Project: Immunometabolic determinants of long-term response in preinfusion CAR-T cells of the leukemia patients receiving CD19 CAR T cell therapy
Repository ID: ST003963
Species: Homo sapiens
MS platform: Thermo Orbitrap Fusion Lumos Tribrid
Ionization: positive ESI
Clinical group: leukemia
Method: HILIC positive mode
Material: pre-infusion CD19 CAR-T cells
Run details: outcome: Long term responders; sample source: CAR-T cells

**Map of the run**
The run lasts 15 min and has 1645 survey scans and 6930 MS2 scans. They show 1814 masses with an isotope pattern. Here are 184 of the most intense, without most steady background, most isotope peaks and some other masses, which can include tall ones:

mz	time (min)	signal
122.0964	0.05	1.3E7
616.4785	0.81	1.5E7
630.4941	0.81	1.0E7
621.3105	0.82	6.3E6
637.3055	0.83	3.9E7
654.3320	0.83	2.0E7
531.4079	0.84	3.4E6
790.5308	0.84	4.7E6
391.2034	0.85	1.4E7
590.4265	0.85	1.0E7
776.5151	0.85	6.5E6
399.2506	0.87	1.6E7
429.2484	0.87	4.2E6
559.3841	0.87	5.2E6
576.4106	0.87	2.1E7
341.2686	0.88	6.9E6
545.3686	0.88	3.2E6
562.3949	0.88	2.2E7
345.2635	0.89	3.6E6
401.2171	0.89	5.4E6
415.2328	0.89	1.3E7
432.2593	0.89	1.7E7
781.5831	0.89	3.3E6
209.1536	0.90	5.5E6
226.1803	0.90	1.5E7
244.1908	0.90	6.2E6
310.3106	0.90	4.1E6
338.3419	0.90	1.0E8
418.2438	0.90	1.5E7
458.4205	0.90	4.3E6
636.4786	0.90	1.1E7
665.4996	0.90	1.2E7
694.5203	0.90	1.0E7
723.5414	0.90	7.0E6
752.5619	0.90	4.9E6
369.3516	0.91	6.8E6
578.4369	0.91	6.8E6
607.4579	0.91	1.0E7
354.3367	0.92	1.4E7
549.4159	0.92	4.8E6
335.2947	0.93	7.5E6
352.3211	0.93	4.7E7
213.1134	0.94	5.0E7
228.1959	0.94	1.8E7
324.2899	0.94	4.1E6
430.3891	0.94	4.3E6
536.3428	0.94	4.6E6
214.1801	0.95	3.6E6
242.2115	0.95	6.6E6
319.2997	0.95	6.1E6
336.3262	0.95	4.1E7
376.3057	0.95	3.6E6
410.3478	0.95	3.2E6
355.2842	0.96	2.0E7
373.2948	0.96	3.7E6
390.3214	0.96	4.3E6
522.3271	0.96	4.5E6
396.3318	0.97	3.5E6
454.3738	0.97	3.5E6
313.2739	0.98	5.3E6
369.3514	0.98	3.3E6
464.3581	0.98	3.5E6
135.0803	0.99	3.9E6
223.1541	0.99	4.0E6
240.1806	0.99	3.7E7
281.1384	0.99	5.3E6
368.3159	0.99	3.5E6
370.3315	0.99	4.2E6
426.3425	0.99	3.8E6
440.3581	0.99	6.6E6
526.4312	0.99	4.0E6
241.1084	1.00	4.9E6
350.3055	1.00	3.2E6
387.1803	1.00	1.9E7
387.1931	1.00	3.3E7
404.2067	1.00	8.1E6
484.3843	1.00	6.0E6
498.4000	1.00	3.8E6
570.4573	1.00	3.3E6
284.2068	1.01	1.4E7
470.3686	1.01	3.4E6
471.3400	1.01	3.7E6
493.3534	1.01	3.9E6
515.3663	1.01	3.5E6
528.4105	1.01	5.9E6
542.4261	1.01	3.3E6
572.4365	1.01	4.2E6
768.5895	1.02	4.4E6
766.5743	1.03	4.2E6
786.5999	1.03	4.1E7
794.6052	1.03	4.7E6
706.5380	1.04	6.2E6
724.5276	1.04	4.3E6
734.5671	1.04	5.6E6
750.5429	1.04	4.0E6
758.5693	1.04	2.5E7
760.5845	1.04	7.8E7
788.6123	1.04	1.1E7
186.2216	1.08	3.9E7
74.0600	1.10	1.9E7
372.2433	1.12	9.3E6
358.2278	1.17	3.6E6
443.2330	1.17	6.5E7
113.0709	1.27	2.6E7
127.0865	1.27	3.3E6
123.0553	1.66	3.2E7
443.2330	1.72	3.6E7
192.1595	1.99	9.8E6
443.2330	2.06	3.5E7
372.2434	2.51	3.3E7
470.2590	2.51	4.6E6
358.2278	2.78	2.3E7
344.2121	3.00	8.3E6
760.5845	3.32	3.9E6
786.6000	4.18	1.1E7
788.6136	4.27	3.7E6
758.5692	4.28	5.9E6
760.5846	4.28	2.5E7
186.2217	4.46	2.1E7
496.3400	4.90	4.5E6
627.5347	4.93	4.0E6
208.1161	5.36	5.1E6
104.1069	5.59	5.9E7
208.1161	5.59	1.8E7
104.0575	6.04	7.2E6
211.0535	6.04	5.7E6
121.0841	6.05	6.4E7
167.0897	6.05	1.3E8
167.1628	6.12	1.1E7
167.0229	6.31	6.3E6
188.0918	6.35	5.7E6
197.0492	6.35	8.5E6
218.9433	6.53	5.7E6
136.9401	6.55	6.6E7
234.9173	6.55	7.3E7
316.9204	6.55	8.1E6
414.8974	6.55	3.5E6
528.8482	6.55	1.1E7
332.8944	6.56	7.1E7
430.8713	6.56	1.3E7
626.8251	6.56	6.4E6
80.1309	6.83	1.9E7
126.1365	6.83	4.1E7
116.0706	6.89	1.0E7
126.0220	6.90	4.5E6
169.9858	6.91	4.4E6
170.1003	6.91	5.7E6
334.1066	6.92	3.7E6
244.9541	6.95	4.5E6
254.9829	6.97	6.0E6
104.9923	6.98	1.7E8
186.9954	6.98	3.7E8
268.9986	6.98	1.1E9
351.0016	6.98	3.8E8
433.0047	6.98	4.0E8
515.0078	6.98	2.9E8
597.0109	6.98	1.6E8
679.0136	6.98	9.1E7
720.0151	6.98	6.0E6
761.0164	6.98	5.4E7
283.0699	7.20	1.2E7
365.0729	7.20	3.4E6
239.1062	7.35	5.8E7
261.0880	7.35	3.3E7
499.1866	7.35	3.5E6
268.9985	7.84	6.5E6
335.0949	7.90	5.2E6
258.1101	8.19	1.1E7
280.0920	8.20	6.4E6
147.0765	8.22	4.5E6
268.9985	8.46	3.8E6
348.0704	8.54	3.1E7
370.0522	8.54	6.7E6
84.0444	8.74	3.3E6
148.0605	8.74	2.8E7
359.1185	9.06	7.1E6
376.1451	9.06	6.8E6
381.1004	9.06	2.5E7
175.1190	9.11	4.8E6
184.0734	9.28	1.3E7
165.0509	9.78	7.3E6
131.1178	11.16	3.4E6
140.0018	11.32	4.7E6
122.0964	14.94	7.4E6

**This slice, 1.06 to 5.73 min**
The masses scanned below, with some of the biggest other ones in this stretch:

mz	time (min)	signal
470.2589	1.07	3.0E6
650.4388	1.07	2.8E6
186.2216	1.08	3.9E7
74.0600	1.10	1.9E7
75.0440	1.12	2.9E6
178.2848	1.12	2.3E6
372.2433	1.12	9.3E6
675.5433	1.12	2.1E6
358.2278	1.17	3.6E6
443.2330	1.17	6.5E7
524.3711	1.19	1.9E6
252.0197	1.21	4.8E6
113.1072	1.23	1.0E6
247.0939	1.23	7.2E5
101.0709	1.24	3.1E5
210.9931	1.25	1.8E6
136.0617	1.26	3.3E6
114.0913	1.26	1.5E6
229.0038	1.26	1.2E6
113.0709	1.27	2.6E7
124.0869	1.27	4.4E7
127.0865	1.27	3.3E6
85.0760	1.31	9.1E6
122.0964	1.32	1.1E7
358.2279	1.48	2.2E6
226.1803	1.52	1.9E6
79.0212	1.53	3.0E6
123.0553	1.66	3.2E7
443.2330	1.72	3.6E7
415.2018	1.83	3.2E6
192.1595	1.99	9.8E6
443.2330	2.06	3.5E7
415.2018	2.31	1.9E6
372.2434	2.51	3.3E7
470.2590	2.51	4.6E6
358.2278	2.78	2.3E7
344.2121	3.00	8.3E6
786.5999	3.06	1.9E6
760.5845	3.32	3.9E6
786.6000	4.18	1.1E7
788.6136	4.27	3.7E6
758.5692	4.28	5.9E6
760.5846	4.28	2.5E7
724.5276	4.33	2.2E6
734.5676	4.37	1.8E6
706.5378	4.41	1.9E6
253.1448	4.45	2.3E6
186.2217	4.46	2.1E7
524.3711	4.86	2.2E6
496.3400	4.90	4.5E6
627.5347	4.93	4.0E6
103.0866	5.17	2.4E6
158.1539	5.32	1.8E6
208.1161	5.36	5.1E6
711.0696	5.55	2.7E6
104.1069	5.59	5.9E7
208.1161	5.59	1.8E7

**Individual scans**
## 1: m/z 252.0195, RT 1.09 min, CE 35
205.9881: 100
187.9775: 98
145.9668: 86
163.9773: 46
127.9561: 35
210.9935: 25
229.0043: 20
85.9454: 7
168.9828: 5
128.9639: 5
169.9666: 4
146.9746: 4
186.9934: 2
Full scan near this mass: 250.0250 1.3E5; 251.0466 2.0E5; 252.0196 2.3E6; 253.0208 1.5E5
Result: Reads as inorganic or metal-containing ion. Estimated probability 0.80.

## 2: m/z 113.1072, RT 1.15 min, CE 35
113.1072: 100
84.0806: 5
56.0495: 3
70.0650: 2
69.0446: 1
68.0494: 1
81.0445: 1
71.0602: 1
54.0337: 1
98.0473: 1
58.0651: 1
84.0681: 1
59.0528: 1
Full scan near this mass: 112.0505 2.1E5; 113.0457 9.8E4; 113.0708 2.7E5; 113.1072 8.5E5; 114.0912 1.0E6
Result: Likely 1,4-Diazabicyclo[2.2.2]octane, C1CN2CCN1CC2 (C6H12N2, [M+H]+). Estimated probability 0.77. Class: Diazinanes.
Candidates for C6H12N2 [M+H]+, with the chance of each: 0.77 1,4-Diazabicyclo[2.2.2]octane, C1CN2CCN1CC2 | 0.23 none of these
Fragment ions: 113.1072 C6H13N2+ (precursor) | 84.0806 C5H10N+ loss of CH3N | 71.0602 C3H7N2+ loss of C3H6 | 70.0650 C4H8N+ loss of C2H5N | 69.0446 C3H5N2+ loss of C3H8 | 68.0494 C4H6N+ loss of C2H7N | 58.0651 C3H8N+ loss of C3H5N | 56.0495 C3H6N+ loss of C3H7N | 54.0337 C3H4N+ loss of C3H9N

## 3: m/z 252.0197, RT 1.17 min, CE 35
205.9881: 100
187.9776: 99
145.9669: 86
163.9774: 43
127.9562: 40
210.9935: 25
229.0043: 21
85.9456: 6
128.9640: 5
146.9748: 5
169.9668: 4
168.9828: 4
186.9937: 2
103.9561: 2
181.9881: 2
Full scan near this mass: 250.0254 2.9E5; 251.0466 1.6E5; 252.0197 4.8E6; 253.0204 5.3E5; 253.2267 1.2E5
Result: Reads as inorganic or metal-containing ion. Estimated probability 0.80.

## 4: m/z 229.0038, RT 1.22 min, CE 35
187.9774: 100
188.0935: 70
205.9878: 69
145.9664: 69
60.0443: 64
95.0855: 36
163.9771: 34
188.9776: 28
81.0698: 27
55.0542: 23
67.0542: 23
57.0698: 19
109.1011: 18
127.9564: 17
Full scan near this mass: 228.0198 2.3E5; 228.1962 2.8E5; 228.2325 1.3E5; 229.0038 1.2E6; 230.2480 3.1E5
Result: Reads as inorganic or metal-containing ion. This scan alone may not settle the call. Estimated probability 0.78.

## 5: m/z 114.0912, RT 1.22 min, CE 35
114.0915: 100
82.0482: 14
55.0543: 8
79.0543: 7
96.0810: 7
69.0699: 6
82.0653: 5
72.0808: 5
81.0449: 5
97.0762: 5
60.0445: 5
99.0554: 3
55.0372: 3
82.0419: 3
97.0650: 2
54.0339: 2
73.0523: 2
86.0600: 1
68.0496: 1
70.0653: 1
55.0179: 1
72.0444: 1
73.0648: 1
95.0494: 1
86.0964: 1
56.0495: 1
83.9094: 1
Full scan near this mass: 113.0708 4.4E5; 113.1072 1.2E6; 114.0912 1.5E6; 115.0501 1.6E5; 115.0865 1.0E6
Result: Likely formula C6H11NO ([M+H]+, ion C6H12NO+). Estimated probability 0.82.
Candidates for C6H11NO [M+H]+, with the chance of each: 0.09 3-iminohexan-2-one, CCCC(=N)C(C)=O | 0.04 Caprolactam, OC1=NCCCCC1 | 0.04 (NE)-N-hex-5-en-2-ylidenehydroxylamine, C=CCCC(C)=NO | 0.03 Cyclohexanone oxime, ON=C1CCCCC1 | 0.80 none of these
Fragment ions: 114.0915 C6H12NO+ (precursor) | 97.0650 C6H9O+ loss of NH3 | 96.0810 C6H10N+ loss of H2O | 86.0964 C5H12N+ loss of CO | 86.0600 C4H8NO+ loss of C2H4 | 82.0653 C5H8N+ loss of CH4O | 79.0543 C6H7+ loss of H2O + NH3 | 73.0648 C4H9O+ loss of C2H3N | 72.0808 C4H10N+ loss of C2H2O | 72.0444 C3H6NO+ loss of C3H6 | 70.0653 C4H8N+ loss of C2H4O | 69.0699 C5H9+ loss of CH3NO | 68.0496 C4H6N+ loss of C2H6O | 60.0445 C2H6NO+ loss of C4H6 | 56.0495 C3H6N+ loss of C3H6O | 55.0543 C4H7+ loss of C2H5NO | 55.0179 C3H3O+ loss of C3H9N | 54.0339 C3H4N+ loss of C3H8O

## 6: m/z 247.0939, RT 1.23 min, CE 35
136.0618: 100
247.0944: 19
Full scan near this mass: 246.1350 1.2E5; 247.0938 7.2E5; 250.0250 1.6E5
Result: Likely formula C10H10N6O2 ([M+H]+, ion C10H11N6O2+). This scan alone may not settle the call. Estimated probability 0.90.
Candidates for C10H10N6O2 [M+H]+, with the chance of each: 0.08 Nc1ncnc2c1ncn2C1CCC(=O)NC1=O (in silico) | 0.03 O=C1CCC(C(=O)Nc2ncnc3nc[nH]c23)N1 (in silico) | 0.89 none of these
Fragment ions: 247.0944 C10H11N6O2+ (precursor) | 136.0618 C5H6N5+

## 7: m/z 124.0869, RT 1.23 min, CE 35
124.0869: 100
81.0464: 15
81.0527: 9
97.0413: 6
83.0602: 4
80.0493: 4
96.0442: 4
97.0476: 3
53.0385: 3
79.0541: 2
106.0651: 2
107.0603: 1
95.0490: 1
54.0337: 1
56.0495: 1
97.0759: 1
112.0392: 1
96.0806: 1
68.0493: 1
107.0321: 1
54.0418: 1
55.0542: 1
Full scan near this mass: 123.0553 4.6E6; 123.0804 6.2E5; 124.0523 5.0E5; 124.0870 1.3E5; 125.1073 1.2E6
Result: Likely formula C6H9N3 ([M+H]+, ion C6H10N3+). The spectrum may be mixed.

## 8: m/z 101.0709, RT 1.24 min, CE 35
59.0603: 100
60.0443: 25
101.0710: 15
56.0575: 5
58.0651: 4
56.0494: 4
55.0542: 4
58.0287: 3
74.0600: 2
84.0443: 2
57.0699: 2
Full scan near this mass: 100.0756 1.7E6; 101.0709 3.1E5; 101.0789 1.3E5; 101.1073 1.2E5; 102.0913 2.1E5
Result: Likely formula C4H8N2O ([M+H]+, ion C4H9N2O+). Estimated probability 0.81. Class: Carboxylic acids and derivatives. The spectrum may be mixed.
Candidates for C4H8N2O [M+H]+, with the chance of each: 0.10 N-(1-aminoethylidene)acetamide, CC(=O)N=C(C)N | 0.05 N-(methyliminomethyl)acetamide, CN=CNC(C)=O | 0.85 none of these
Fragment ions: 101.0710 C4H9N2O+ (precursor) | 60.0443 C2H6NO+ loss of C2H3N | 59.0603 C2H7N2+ loss of C2H2O | 58.0651 C3H8N+ loss of HNCO

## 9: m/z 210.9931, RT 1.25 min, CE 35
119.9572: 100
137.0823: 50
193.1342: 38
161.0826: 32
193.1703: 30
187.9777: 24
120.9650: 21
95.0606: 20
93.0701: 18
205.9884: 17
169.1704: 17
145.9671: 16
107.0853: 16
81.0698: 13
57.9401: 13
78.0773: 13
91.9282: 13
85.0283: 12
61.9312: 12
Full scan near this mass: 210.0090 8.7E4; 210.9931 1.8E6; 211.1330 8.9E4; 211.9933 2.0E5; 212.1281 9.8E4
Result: Reads as inorganic or metal-containing ion. This scan alone may not settle the call. Estimated probability 0.78.

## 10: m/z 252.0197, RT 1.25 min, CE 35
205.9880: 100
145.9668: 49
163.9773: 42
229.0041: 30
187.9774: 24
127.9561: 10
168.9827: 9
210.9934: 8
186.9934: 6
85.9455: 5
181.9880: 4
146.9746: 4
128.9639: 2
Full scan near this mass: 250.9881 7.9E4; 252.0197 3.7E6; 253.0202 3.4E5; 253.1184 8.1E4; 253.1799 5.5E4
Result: Reads as inorganic or metal-containing ion. Estimated probability 0.80.

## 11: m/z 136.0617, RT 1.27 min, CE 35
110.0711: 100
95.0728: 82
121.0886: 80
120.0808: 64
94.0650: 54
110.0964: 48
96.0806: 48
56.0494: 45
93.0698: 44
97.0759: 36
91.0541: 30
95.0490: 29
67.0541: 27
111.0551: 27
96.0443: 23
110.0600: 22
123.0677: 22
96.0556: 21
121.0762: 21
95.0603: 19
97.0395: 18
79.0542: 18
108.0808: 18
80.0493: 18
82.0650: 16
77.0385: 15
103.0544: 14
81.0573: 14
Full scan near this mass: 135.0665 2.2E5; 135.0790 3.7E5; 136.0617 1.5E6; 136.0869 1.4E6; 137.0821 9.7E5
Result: The ion is C5H6N5+. This scan alone may not settle the call. Some main peaks are unassigned, so the spectrum may be mixed. The spectrum may be mixed.

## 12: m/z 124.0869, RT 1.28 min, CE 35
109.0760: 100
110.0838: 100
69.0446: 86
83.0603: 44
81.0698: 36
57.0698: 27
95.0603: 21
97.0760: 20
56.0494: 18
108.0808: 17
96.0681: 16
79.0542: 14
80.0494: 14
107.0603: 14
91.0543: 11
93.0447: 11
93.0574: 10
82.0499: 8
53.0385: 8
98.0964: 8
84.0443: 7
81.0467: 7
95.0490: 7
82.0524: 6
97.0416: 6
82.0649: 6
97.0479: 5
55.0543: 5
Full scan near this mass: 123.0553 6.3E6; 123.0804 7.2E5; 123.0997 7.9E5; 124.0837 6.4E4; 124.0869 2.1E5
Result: The ion is C6H10N3+. The spectrum may be mixed.

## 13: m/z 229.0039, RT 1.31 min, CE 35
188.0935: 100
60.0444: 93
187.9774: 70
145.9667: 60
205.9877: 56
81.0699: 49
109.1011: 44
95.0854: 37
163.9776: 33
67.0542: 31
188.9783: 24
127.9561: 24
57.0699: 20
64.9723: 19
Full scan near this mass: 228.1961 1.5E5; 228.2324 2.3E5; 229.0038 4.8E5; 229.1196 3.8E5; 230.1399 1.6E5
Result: Reads as inorganic or metal-containing ion. This scan alone may not settle the call. Estimated probability 0.78.

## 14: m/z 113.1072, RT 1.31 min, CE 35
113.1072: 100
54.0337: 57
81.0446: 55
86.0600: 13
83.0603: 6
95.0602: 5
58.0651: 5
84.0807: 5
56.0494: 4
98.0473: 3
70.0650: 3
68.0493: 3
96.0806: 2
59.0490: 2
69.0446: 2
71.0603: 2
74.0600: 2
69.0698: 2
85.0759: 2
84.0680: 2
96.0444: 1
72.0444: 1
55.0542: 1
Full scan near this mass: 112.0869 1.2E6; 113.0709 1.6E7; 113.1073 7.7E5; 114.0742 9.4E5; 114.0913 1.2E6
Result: Likely formula C6H12N2 ([M+H]+, ion C6H13N2+). The spectrum may be mixed.

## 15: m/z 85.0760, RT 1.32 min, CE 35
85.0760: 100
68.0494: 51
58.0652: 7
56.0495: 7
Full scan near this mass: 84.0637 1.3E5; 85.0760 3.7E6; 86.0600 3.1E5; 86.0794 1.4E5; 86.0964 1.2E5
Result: Likely formula C4H8N2 ([M+H]+, ion C4H9N2+). Estimated probability 0.71.
Candidates for C4H8N2 [M+H]+, with the chance of each: 0.09 4-aminobutanenitrile, N#CCCCN | 0.04 2-methylpropane-1,3-diimine, CC(C=N)C=N | 0.87 none of these
Fragment ions: 85.0760 C4H9N2+ (precursor) | 68.0494 C4H6N+ loss of NH3 | 58.0652 C3H8N+ loss of HCN | 56.0495 C3H6N+ loss of CH3N

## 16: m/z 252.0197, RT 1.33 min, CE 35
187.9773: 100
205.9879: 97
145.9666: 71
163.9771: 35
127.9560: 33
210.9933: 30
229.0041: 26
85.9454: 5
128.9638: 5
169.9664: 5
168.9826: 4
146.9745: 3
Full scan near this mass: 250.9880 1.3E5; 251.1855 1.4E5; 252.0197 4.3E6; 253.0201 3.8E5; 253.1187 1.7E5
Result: Reads as inorganic or metal-containing ion. Estimated probability 0.80.

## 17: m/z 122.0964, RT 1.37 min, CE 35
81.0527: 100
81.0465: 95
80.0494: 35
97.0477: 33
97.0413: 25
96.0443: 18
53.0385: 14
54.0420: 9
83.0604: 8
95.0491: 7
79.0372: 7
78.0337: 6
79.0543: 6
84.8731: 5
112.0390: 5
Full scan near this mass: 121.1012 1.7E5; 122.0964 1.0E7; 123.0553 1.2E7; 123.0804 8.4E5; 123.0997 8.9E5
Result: The ion is C8H12N+. This scan alone may not settle the call. Some main peaks are unassigned, so the spectrum may be mixed.

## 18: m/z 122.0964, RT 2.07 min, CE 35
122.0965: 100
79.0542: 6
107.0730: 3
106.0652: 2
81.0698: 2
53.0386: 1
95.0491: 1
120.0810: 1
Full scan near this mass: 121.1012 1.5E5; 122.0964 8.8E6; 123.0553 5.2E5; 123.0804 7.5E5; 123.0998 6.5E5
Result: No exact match. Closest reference: 3,5-Dimethylpyridine, Cc1cncc(C)c1 ([M+H]+ 108.0808), shifted by +14.0157 (+CH2). That gives C8H11N ([M+H]+). Probably one more CH2 (methylated form or homolog); the site is not known. The link is tentative.
Fragment ions: 122.0965 C8H12N+ (precursor) | 107.0730 C7H9N+• | 106.0652 C7H8N+ loss of CH4 | 81.0698 C6H9+ loss of C2H3N | 79.0542 C6H7+ loss of C2H5N | 53.0386 C4H5+ loss of C4H7N

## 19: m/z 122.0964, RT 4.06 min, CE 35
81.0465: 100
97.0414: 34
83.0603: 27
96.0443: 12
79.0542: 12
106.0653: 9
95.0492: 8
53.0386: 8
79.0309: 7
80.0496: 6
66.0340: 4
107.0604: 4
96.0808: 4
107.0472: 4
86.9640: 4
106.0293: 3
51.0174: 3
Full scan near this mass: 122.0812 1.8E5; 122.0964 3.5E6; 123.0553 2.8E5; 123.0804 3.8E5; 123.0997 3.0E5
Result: The ion is C8H12N+. This scan alone may not settle the call. Some main peaks are unassigned, so the spectrum may be mixed.

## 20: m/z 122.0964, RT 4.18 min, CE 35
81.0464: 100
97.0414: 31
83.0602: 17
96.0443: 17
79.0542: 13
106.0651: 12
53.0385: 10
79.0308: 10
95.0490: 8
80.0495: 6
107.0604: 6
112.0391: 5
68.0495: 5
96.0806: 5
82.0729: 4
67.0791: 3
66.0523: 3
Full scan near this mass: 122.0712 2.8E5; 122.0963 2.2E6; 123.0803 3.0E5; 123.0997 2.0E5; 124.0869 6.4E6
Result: The ion is C8H12N+. This scan alone may not settle the call. Some main peaks are unassigned, so the spectrum may be mixed.

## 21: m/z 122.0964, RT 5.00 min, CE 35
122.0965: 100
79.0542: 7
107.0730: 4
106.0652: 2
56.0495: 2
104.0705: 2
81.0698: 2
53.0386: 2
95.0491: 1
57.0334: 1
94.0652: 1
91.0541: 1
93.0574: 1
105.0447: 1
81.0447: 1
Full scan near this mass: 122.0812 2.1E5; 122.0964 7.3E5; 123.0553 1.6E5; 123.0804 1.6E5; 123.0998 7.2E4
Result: Likely formula C8H11N ([M+H]+, ion C8H12N+). Estimated probability 0.98.
Candidates for C8H11N [M+H]+, with the chance of each: 0.32 2,4,6-Trimethylpyridine, Cc1cc(C)nc(C)c1 | 0.06 2,3,6-trimethylpyridine, Cc1ccc(C)c(C)n1 | 0.62 none of these
Fragment ions: 122.0965 C8H12N+ (precursor) | 107.0730 C7H9N+• | 106.0652 C7H8N+ loss of CH4 | 94.0652 C6H8N+ loss of C2H4 | 93.0574 C6H7N+• | 91.0541 C7H7+ loss of CH5N | 81.0698 C6H9+ loss of C2H3N | 79.0542 C6H7+ loss of C2H5N | 56.0495 C3H6N+ loss of C5H6 | 53.0386 C4H5+ loss of C4H7N

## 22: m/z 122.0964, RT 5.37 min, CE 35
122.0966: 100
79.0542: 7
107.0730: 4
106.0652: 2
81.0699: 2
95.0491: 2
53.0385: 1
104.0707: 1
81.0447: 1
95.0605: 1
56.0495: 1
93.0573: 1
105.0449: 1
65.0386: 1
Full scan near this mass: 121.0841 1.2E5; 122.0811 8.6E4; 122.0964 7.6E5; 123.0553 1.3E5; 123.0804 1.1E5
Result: The ion is C8H12N+. Estimated probability 1.00. Class: Pyridines and derivatives.
Fragment ions: 122.0966 C8H12N+ (precursor) | 107.0730 C7H9N+• | 106.0652 C7H8N+ loss of CH4 | 81.0699 C6H9+ loss of C2H3N | 79.0542 C6H7+ loss of C2H5N | 65.0386 C5H5+ loss of C3H7N | 56.0495 C3H6N+ loss of C5H6 | 53.0385 C4H5+ loss of C4H7N

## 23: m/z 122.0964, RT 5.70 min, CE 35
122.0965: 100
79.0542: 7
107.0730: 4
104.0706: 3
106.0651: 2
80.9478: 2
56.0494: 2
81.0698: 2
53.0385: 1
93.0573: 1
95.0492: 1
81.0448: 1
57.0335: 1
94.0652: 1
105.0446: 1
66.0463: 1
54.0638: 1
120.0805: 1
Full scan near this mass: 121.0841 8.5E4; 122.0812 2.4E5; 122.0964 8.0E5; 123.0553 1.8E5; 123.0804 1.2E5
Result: Likely formula C8H11N ([M+H]+, ion C8H12N+). Estimated probability 0.96. Class: Pyridines and derivatives.
Candidates for C8H11N [M+H]+, with the chance of each: 0.31 2,4,6-Trimethylpyridine, Cc1cc(C)nc(C)c1 | 0.06 2,3,6-trimethylpyridine, Cc1ccc(C)c(C)n1 | 0.63 none of these
Fragment ions: 122.0965 C8H12N+ (precursor) | 107.0730 C7H9N+• | 106.0651 C7H8N+ loss of CH4 | 94.0652 C6H8N+ loss of C2H4 | 93.0573 C6H7N+• | 81.0698 C6H9+ loss of C2H3N | 79.0542 C6H7+ loss of C2H5N | 56.0494 C3H6N+ loss of C5H6 | 53.0385 C4H5+ loss of C4H7N

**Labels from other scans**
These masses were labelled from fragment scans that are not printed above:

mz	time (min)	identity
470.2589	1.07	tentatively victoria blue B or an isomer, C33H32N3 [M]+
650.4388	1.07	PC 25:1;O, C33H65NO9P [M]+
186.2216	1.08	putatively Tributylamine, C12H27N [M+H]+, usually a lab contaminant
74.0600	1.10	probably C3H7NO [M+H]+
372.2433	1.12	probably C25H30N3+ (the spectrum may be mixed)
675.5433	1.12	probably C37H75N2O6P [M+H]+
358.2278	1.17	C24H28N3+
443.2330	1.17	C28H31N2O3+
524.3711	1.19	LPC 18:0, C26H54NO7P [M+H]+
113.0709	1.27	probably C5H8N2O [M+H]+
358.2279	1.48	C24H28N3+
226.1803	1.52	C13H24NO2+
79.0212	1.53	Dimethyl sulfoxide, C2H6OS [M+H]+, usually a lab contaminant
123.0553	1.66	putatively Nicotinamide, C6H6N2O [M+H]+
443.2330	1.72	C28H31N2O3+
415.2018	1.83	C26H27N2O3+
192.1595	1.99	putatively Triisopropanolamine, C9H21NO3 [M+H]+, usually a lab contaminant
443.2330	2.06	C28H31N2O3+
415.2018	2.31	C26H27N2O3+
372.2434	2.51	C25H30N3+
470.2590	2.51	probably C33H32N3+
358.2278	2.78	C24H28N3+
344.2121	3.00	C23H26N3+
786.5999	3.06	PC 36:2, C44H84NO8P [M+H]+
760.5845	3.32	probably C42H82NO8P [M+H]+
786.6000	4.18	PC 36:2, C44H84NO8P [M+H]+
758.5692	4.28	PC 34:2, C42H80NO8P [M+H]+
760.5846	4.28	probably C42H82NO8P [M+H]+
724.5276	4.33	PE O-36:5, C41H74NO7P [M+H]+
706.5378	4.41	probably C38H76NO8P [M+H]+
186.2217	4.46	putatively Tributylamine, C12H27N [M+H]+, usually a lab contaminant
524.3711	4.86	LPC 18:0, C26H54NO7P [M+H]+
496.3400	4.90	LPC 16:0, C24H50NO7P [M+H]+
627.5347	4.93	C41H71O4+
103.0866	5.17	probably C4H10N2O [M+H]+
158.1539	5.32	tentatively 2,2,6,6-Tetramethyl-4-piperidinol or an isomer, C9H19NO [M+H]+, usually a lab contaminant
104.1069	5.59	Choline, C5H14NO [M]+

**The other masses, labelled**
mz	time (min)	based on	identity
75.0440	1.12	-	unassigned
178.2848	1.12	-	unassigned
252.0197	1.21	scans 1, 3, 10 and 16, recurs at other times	probably an inorganic or metal-containing ion (perhaps background, or a peak's tail)
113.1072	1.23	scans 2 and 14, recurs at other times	likely 1,4-Diazabicyclo[2.2.2]octane, C6H12N2 [M+H]+, usually a lab contaminant (perhaps background, or a peak's tail)
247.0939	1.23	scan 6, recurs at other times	probably C10H10N6O2 [M+H]+ (perhaps background, or a peak's tail)
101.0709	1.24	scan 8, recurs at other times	probably C4H8N2O [M+H]+ (the spectrum may be mixed) (perhaps background, or a peak's tail)
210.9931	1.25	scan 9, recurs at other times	probably an inorganic or metal-containing ion (perhaps background, or a peak's tail)
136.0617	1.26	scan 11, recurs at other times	probably C5H6N5+ (the spectrum may be mixed) (perhaps background, or a peak's tail)
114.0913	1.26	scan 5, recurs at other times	probably C6H11NO [M+H]+ (perhaps background, or a peak's tail)
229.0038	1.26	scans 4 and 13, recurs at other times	probably an inorganic or metal-containing ion (perhaps background, or a peak's tail)
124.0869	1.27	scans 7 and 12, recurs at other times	probably C6H9N3 [M+H]+ (the spectrum may be mixed) (perhaps background, or a peak's tail)
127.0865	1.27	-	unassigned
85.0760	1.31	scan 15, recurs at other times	probably C4H8N2 [M+H]+ (perhaps background, or a peak's tail)
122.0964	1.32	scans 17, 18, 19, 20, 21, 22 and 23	probably C8H11N [M+H]+
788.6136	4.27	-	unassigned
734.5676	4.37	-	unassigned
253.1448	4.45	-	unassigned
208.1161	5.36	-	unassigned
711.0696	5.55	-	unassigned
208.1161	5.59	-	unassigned